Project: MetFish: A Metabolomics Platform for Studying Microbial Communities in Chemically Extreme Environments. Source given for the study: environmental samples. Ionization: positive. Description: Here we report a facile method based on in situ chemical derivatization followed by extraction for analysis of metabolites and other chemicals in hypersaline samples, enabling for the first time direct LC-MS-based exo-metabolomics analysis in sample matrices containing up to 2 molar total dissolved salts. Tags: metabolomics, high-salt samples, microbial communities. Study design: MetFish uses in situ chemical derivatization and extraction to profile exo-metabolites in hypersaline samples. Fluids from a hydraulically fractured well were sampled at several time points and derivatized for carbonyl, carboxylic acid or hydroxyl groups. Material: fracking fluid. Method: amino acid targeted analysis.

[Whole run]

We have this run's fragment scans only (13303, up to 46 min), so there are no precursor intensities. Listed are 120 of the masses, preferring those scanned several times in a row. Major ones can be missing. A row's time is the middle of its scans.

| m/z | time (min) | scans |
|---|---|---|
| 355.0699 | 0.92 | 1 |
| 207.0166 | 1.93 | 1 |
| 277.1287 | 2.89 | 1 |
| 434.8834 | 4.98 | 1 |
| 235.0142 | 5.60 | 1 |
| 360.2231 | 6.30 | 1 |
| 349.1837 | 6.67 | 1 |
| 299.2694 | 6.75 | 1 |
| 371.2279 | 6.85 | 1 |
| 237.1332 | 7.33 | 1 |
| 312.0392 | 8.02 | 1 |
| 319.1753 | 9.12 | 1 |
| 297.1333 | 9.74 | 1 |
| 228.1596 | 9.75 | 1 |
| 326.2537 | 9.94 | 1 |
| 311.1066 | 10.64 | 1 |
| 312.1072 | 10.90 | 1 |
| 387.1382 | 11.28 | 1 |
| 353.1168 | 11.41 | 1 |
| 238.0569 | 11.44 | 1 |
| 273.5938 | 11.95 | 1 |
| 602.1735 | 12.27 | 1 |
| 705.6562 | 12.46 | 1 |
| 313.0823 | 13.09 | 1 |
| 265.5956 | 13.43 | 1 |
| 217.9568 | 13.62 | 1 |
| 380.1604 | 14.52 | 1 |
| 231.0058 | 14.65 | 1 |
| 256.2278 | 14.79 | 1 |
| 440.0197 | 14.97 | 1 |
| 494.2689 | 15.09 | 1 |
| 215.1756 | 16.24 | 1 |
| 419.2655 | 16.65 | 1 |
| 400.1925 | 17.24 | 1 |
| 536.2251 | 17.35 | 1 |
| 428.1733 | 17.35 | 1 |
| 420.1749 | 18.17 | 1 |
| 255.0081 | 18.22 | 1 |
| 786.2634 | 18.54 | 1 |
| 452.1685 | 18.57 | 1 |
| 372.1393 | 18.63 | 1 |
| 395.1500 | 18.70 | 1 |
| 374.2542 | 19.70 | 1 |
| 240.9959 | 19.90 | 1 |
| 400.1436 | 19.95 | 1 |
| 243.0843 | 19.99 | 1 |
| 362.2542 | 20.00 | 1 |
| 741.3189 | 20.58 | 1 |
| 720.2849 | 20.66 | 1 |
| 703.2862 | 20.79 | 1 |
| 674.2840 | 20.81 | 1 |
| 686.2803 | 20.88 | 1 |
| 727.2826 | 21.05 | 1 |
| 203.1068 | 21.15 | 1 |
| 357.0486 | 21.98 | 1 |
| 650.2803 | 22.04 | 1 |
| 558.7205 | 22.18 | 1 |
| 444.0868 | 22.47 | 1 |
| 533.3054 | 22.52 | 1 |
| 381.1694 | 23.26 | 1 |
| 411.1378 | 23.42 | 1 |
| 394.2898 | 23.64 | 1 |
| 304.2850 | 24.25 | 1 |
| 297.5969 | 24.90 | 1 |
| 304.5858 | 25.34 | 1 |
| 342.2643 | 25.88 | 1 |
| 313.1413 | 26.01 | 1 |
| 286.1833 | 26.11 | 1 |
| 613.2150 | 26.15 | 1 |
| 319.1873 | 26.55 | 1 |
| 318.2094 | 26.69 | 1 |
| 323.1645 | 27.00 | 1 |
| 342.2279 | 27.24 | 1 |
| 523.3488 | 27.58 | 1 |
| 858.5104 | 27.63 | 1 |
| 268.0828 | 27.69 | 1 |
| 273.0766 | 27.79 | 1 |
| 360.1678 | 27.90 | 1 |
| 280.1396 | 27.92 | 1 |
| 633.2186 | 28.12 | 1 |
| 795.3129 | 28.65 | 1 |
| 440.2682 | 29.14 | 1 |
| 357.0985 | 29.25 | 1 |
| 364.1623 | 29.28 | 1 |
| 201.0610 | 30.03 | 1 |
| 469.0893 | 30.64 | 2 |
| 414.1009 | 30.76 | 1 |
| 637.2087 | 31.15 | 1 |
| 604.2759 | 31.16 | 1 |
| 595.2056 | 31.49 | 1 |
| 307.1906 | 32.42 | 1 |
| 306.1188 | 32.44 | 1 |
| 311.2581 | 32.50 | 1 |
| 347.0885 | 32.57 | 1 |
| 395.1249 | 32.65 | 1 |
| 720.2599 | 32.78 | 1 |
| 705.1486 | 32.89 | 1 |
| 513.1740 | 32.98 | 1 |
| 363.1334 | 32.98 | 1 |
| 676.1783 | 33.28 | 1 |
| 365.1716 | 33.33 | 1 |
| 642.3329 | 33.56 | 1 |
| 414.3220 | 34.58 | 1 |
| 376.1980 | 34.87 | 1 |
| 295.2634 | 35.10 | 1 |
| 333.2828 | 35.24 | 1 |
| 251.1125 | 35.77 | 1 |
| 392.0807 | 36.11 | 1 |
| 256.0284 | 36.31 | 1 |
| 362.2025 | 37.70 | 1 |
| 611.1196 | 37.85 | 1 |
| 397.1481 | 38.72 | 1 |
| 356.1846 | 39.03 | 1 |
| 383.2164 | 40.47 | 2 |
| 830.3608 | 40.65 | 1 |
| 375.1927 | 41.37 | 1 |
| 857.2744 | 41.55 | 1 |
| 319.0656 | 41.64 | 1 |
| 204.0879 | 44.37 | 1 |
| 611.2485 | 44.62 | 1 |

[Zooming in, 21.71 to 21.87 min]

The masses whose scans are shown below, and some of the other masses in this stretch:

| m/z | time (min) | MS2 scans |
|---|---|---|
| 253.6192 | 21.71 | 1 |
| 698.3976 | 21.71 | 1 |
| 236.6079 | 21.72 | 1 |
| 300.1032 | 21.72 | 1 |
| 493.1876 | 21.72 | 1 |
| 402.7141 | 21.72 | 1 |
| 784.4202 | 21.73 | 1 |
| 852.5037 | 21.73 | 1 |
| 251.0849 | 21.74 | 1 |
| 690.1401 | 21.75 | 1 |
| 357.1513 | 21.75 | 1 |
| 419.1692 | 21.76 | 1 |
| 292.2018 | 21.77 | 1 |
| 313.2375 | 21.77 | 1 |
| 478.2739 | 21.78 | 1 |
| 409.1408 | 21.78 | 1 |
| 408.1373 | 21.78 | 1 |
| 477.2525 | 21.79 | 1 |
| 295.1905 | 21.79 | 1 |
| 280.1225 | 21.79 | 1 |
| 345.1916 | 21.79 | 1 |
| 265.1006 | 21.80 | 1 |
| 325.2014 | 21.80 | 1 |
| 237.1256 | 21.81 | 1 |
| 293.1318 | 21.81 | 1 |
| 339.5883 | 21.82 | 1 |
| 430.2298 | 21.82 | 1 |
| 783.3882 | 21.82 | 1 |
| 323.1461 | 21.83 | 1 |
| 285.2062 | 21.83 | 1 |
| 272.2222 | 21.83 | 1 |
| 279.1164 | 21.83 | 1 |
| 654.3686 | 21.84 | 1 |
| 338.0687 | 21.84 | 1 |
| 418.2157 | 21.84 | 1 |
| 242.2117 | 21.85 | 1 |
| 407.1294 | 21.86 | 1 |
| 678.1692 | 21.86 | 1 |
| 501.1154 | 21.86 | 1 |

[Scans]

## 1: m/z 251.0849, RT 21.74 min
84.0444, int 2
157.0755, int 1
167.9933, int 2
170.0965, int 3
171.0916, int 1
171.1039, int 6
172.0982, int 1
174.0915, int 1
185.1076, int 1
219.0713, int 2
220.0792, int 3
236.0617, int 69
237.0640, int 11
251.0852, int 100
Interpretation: Dansylamide, CN(C)c1cccc2c(S(N)(=O)=O)cccc12 or a close isomer (C12H14N2O2S, [M+H]+). (p = 0.99). Class: Naphthalenes.
Candidates for C12H14N2O2S [M+H]+, with the chance of each:
  Dansylamide, CN(C)c1cccc2c(S(N)(=O)=O)cccc12 (48%)
  none of these (52%)
Peak assignments:
  251.0852 C12H15N2O2S+ (precursor)
  236.0617 C11H12N2O2S+•

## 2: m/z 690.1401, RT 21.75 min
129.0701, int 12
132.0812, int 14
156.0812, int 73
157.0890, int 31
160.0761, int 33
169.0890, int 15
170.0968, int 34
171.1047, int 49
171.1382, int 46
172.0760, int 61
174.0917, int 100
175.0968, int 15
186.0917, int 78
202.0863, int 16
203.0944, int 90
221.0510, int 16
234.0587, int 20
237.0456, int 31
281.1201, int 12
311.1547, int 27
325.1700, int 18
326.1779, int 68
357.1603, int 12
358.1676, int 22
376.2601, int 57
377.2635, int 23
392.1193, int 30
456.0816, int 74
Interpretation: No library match. No confident formula. Small ions: 156.0812 C11H10N+, 132.0812 C9H10N+, 129.0701 C10H9+.

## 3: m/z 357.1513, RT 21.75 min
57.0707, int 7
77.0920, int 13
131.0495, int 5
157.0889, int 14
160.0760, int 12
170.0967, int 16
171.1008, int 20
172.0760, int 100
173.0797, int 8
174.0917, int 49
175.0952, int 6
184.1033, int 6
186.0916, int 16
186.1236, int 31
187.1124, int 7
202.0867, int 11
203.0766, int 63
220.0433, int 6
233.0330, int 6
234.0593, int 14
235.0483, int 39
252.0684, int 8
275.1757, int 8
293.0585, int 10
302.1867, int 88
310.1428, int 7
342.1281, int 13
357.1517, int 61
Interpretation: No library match. No confident formula. Small ions: 57.0707 C4H9+.

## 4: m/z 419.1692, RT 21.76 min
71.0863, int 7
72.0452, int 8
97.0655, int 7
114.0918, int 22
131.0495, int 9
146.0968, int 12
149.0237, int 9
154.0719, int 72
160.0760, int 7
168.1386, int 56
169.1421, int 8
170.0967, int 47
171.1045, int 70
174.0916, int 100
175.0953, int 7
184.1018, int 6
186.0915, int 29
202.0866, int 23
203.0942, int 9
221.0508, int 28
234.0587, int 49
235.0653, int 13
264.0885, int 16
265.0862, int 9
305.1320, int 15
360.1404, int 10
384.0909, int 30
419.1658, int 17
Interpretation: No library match. No confident formula. Small ions: 146.0968 C10H12N+, 114.0918 C6H12NO+, 97.0655 C6H9O+, 72.0452 C3H6NO+, 71.0863 C5H11+.

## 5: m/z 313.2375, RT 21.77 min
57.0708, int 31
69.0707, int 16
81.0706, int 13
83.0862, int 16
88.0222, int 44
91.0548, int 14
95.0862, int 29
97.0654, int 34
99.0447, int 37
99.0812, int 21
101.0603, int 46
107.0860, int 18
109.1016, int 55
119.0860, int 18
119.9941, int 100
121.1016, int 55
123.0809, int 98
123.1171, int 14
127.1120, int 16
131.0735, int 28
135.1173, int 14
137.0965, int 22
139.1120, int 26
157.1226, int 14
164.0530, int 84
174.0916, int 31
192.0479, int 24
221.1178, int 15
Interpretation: Ion formula probably C18H33O4+. (p = 0.73).
Peak assignments:
  157.1226 C9H17O2+
  139.1120 C9H15O+
  137.0965 C9H13O+
  135.1173 C10H15+
  127.1120 C8H15O+
  123.1171 C9H15+
  123.0809 C8H11O+
  121.1016 C9H13+
  119.0860 C9H11+
  109.1016 C8H13+
  107.0860 C8H11+
  101.0603 C5H9O2+
  99.0812 C6H11O+
  99.0447 C5H7O2+
  97.0654 C6H9O+
  95.0862 C7H11+
  91.0548 C7H7+
  83.0862 C6H11+
  81.0706 C6H9+
  69.0707 C5H9+
  57.0708 C4H9+

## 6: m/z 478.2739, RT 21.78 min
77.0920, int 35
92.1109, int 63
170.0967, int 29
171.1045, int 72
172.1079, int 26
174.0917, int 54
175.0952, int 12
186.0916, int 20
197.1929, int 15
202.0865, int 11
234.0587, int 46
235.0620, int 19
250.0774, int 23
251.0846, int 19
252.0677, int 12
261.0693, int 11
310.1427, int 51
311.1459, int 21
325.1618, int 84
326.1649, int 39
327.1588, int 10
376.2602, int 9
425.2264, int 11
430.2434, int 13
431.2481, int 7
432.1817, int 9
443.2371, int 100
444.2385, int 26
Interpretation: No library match. No confident formula. Losses from the precursor: H2O + NH3 to 443.2371.

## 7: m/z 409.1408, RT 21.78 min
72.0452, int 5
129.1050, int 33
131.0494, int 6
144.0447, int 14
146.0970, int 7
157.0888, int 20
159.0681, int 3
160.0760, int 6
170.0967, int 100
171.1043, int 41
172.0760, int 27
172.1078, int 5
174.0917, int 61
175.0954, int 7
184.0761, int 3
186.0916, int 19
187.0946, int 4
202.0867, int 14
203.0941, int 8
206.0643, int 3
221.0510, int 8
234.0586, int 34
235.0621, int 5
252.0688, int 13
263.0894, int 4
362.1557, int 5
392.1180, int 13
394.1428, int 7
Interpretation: Ion formula probably C22H22N3O3S+. What was isolated is the M+1 isotope of that ion. (p = 0.64)

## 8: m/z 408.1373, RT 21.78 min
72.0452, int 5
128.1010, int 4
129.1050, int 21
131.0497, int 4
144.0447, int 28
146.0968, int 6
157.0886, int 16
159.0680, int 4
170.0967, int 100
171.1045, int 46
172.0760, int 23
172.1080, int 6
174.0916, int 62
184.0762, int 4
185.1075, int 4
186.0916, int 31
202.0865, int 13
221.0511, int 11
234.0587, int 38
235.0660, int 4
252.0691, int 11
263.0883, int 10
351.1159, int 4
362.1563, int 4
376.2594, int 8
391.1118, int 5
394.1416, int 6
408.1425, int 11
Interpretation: Ion C22H22N3O3S+, likely [M+H]+ of C22H21N3O3S; structure open. (p = 0.75). Class: Naphthalenes.
Peak assignments:
  408.1425 C22H22N3O3S+ (precursor)
  391.1118 C22H19N2O3S+ (NH3 lost)
  234.0587 C12H12NO2S+
  221.0511 C11H11NO2S+•
  202.0865 C12H12NO2+
  186.0916 C12H12NO+
  172.0760 C11H10NO+
  157.0886 C11H11N+•
  146.0968 C10H12N+
  144.0447 C9H6NO+
  72.0452 C3H6NO+

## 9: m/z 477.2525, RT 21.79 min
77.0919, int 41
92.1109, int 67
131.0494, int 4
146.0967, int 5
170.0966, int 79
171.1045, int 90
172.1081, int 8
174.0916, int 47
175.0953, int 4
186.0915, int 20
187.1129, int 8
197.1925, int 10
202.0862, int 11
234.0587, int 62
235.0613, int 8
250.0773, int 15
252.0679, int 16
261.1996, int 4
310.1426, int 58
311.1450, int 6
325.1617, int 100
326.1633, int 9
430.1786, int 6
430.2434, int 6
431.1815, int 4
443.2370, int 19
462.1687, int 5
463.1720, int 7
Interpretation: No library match. No confident formula. Small ions: 146.0967 C10H12N+.

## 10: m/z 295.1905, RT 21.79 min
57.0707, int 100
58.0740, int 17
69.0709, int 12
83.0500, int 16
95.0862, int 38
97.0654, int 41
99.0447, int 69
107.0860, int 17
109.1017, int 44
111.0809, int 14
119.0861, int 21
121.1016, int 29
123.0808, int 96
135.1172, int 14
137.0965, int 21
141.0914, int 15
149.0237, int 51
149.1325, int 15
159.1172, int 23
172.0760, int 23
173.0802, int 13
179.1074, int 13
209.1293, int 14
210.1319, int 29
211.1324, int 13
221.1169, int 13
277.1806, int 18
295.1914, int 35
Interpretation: Ion C17H27O4+, likely [M+H]+ of C17H26O4; structure open. (p = 0.85).
Peak assignments:
  295.1914 C17H27O4+ (precursor)
  277.1806 C17H25O3+ (H2O lost)
  179.1074 C11H15O2+
  159.1172 C12H15+
  149.1325 C11H17+
  149.0237 C8H5O3+
  141.0914 C8H13O2+
  137.0965 C9H13O+
  135.1172 C10H15+
  123.0808 C8H11O+
  121.1016 C9H13+
  119.0861 C9H11+
  111.0809 C7H11O+
  109.1017 C8H13+
  107.0860 C8H11+
  99.0447 C5H7O2+
  97.0654 C6H9O+
  95.0862 C7H11+
  83.0500 C5H7O+
  69.0709 C5H9+
  57.0707 C4H9+

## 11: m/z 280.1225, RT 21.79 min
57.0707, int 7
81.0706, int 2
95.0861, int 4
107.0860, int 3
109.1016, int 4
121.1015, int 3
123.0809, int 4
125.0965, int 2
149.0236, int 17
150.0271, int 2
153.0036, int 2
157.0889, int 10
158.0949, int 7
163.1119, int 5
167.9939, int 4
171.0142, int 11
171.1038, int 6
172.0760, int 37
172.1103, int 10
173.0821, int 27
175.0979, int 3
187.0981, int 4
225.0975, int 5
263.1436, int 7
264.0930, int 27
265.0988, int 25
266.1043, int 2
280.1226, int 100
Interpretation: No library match. No confident formula. Small ions: 123.0809 C8H11O+, 121.1015 C9H13+, 109.1016 C8H13+, 107.0860 C8H11+, 95.0861 C7H11+, 81.0706 C6H9+, 57.0707 C4H9+.

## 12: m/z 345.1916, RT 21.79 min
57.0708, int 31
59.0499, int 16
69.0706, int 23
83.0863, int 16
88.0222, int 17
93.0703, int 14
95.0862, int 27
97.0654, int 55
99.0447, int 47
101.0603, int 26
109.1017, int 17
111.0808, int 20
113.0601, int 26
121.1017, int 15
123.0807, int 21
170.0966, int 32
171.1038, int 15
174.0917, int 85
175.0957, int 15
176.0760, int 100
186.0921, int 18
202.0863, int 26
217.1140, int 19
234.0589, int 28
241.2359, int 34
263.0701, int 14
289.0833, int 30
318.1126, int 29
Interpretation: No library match. No confident formula. Small ions: 121.1017 C9H13+, 113.0601 C6H9O2+, 111.0808 C7H11O+, 109.1017 C8H13+, 101.0603 C5H9O2+, 99.0447 C5H7O2+, 97.0654 C6H9O+, 95.0862 C7H11+, 93.0703 C7H9+, 83.0863 C6H11+, 69.0706 C5H9+, 59.0499 C3H7O+, 57.0708 C4H9+.

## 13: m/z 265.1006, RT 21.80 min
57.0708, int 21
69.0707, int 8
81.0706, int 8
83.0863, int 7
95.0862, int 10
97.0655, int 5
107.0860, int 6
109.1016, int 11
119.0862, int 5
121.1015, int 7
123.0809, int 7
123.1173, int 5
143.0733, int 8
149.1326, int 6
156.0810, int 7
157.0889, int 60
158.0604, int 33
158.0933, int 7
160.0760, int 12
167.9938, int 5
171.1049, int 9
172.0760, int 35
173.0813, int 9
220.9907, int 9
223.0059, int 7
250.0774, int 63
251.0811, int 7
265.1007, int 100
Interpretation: Ion C13H17N2O2S+, likely [M+H]+ of C13H16N2O2S; structure open. (p = 0.94).
Peak assignments:
  265.1007 C13H17N2O2S+ (precursor)
  250.0774 C12H14N2O2S+•
  172.0760 C11H10NO+ (C2H7NOS lost)
  160.0760 C10H10NO+
  158.0604 C10H8NO+
  157.0889 C11H11N+•
  156.0810 C11H10N+
  149.1326 C11H17+
  143.0733 C10H9N+•
  123.1173 C9H15+
  123.0809 C8H11O+
  121.1015 C9H13+
  119.0862 C9H11+
  109.1016 C8H13+
  107.0860 C8H11+
  97.0655 C6H9O+
  95.0862 C7H11+
  83.0863 C6H11+
  81.0706 C6H9+
  69.0707 C5H9+
  57.0708 C4H9+

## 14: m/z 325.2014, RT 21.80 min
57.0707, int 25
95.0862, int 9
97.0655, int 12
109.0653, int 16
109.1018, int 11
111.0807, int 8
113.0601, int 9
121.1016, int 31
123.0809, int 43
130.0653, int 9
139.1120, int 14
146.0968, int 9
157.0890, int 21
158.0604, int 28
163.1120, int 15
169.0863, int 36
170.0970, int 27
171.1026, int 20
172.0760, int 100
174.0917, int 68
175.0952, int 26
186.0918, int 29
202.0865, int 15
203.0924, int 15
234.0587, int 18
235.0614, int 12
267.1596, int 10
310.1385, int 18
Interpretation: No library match. No confident formula. Small ions: 146.0968 C10H12N+, 130.0653 C9H8N+, 123.0809 C8H11O+, 121.1016 C9H13+, 113.0601 C6H9O2+, 109.1018 C8H13+, 109.0653 C7H9O+, 97.0655 C6H9O+, 95.0862 C7H11+, 57.0707 C4H9+.

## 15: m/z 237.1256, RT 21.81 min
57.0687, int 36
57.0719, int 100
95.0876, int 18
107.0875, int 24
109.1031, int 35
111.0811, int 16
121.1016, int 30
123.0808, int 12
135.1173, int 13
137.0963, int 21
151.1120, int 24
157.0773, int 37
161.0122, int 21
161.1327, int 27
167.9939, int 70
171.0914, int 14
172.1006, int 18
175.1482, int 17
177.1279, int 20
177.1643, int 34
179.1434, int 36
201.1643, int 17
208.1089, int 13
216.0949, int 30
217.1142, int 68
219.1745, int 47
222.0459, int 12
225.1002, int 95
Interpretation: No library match. No confident formula. Small ions: 161.1327 C12H17+, 135.1173 C10H15+, 121.1016 C9H13+, 111.0811 C7H11O+.

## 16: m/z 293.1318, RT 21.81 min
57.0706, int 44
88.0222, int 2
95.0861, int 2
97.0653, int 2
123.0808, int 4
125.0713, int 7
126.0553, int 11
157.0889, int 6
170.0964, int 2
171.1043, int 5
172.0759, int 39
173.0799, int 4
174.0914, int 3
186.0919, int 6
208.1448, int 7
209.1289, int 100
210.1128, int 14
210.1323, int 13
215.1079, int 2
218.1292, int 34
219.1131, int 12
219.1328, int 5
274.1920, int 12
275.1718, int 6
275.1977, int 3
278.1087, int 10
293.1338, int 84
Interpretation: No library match. Candidate ion formulas, none certain: C15H21N2O2S+, score 0.46. Small ions: 57.0706 C4H9+.

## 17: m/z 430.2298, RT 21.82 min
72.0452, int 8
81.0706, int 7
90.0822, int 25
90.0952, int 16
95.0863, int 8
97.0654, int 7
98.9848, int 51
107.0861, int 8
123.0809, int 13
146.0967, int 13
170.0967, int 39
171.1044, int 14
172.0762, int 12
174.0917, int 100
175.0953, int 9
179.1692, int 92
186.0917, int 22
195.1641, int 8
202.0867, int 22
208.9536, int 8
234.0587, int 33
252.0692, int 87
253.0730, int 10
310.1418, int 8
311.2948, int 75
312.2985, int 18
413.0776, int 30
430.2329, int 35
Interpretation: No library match. No confident formula. Small ions: 146.0967 C10H12N+, 123.0809 C8H11O+, 107.0861 C8H11+, 97.0654 C6H9O+, 95.0863 C7H11+, 81.0706 C6H9+, 72.0452 C3H6NO+.

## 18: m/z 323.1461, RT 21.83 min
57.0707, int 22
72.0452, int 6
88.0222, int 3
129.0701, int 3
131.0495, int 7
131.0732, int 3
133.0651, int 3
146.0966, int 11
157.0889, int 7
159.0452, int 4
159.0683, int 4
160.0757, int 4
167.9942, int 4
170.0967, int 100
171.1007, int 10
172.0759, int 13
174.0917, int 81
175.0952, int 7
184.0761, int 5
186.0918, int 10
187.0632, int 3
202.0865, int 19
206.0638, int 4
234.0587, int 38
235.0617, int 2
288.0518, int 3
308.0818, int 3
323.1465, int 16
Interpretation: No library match. No confident formula. Small ions: 146.0966 C10H12N+, 72.0452 C3H6NO+, 57.0707 C4H9+.

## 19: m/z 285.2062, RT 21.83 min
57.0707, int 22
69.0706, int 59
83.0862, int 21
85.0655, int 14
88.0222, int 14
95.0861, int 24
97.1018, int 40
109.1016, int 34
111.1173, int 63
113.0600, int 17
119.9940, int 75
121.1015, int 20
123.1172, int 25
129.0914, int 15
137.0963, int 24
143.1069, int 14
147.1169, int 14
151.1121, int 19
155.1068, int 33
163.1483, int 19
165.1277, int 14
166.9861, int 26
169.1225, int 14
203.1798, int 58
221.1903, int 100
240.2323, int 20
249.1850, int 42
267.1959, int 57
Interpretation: Ion formula C16H29O4+; adduct and structure open. (p = 0.99).
Peak assignments:
  267.1959 C16H27O3+ (H2O lost)
  221.1903 C15H25O+ (CH2O2 + H2O lost)
  203.1798 C15H23+
  169.1225 C10H17O2+
  165.1277 C11H17O+
  163.1483 C12H19+
  155.1068 C9H15O2+
  151.1121 C10H15O+
  147.1169 C11H15+
  143.1069 C8H15O2+
  137.0963 C9H13O+
  129.0914 C7H13O2+
  123.1172 C9H15+
  121.1015 C9H13+
  113.0600 C6H9O2+
  111.1173 C8H15+
  109.1016 C8H13+
  97.1018 C7H13+
  95.0861 C7H11+
  85.0655 C5H9O+
  83.0862 C6H11+
  69.0706 C5H9+
  57.0707 C4H9+

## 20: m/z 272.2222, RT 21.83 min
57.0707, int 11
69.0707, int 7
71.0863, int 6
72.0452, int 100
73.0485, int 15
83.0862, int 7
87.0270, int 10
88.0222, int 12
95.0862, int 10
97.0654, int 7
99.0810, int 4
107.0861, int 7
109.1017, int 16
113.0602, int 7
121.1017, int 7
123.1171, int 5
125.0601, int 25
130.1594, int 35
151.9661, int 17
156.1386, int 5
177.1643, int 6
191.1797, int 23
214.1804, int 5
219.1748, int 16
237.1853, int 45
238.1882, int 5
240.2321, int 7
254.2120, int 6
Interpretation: Ion formula C15H30NO3+; adduct and structure open. (p = 0.99).
Peak assignments:
  254.2120 C15H28NO2+ (H2O lost)
  237.1853 C15H25O2+ (H2O + NH3 lost)
  219.1748 C15H23O+ (2 H2O + NH3 lost)
  214.1804 C12H24NO2+ (C3H6O lost)
  191.1797 C14H23+
  177.1643 C13H21+
  156.1386 C9H18NO+
  125.0601 C7H9O2+
  123.1171 C9H15+
  121.1017 C9H13+
  113.0602 C6H9O2+
  109.1017 C8H13+
  107.0861 C8H11+
  99.0810 C6H11O+
  97.0654 C6H9O+
  95.0862 C7H11+
  83.0862 C6H11+
  71.0863 C5H11+
  69.0707 C5H9+
  57.0707 C4H9+

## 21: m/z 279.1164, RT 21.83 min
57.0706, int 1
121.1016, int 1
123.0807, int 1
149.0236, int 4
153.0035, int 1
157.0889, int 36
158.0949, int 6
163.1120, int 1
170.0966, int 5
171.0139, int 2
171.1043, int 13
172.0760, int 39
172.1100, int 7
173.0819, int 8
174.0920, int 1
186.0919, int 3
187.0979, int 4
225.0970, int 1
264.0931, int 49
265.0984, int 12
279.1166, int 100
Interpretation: Tentatively 5-(dimethylamino)-N,N-dimethylnaphthalene-1-sulfonamide, CN(C)c1cccc2c(S(=O)(=O)N(C)C)cccc12 or a related isomer (C14H18N2O2S, [M+H]+). (p = 0.51). Class: Naphthalenes.
Candidates for C14H18N2O2S [M+H]+, with the chance of each:
  5-(dimethylamino)-N,N-dimethylnaphthalene-1-sulfonamide, CN(C)c1cccc2c(S(=O)(=O)N(C)C)cccc12 (18%)
  5-(dimethylamino)-N-ethylnaphthalene-1-sulfonamide, CCNS(=O)(=O)c1cccc2c(N(C)C)cccc12 (18%)
  none of these (64%)
Peak assignments:
  279.1166 C14H19N2O2S+ (precursor)
  264.0931 C13H16N2O2S+•
  186.0919 C12H12NO+ (C2H7NOS lost)
  172.0760 C11H10NO+
  157.0889 C11H11N+•

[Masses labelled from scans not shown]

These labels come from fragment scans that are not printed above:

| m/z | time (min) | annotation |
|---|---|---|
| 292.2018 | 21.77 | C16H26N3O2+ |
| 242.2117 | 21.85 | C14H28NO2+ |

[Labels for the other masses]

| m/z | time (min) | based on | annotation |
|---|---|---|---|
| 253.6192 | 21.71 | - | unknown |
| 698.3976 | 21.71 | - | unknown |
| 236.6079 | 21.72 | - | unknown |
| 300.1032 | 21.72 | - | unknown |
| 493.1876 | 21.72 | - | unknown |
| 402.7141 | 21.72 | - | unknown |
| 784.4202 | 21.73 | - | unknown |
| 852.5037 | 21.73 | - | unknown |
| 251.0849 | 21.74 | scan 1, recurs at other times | Dansylamide or an isomer, C12H14N2O2S [M+H]+ (perhaps background, or a peak's tail) |
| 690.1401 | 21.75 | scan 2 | unknown |
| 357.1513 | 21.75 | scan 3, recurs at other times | unknown (perhaps background, or a peak's tail) |
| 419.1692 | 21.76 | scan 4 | unknown |
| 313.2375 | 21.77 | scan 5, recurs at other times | tentatively C18H33O4+ (perhaps background, or a peak's tail) |
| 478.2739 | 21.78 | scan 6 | unknown |
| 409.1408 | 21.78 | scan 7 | perhaps an isotope peak of C22H22N3O3S+ |
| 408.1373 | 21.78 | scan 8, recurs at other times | probably C22H21N3O3S [M+H]+ (perhaps background, or a peak's tail) |
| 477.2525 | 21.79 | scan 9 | unknown |
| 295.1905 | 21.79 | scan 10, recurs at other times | probably C17H26O4 [M+H]+ (perhaps background, or a peak's tail) |
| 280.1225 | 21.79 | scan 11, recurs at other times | unknown (perhaps background, or a peak's tail) |
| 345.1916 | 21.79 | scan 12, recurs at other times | unknown (perhaps background, or a peak's tail) |
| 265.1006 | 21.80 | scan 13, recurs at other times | probably C13H16N2O2S [M+H]+ (perhaps background, or a peak's tail) |
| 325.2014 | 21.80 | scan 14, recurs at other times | unknown (perhaps background, or a peak's tail) |
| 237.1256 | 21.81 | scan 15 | unknown |
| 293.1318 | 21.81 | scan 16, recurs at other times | unknown (perhaps background, or a peak's tail) |
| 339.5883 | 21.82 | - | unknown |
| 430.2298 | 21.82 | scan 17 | unknown |
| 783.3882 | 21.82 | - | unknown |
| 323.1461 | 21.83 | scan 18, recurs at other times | unknown (perhaps background, or a peak's tail) |
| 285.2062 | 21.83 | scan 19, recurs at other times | C16H29O4+ (perhaps background, or a peak's tail) |
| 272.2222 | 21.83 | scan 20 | C15H30NO3+ |
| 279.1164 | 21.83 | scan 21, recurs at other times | tentatively 5-(dimethylamino)-N,N-dimethylnaphthalene-1-sulfonamide or an isomer, C14H18N2O2S [M+H]+ (perhaps background, or a peak's tail) |
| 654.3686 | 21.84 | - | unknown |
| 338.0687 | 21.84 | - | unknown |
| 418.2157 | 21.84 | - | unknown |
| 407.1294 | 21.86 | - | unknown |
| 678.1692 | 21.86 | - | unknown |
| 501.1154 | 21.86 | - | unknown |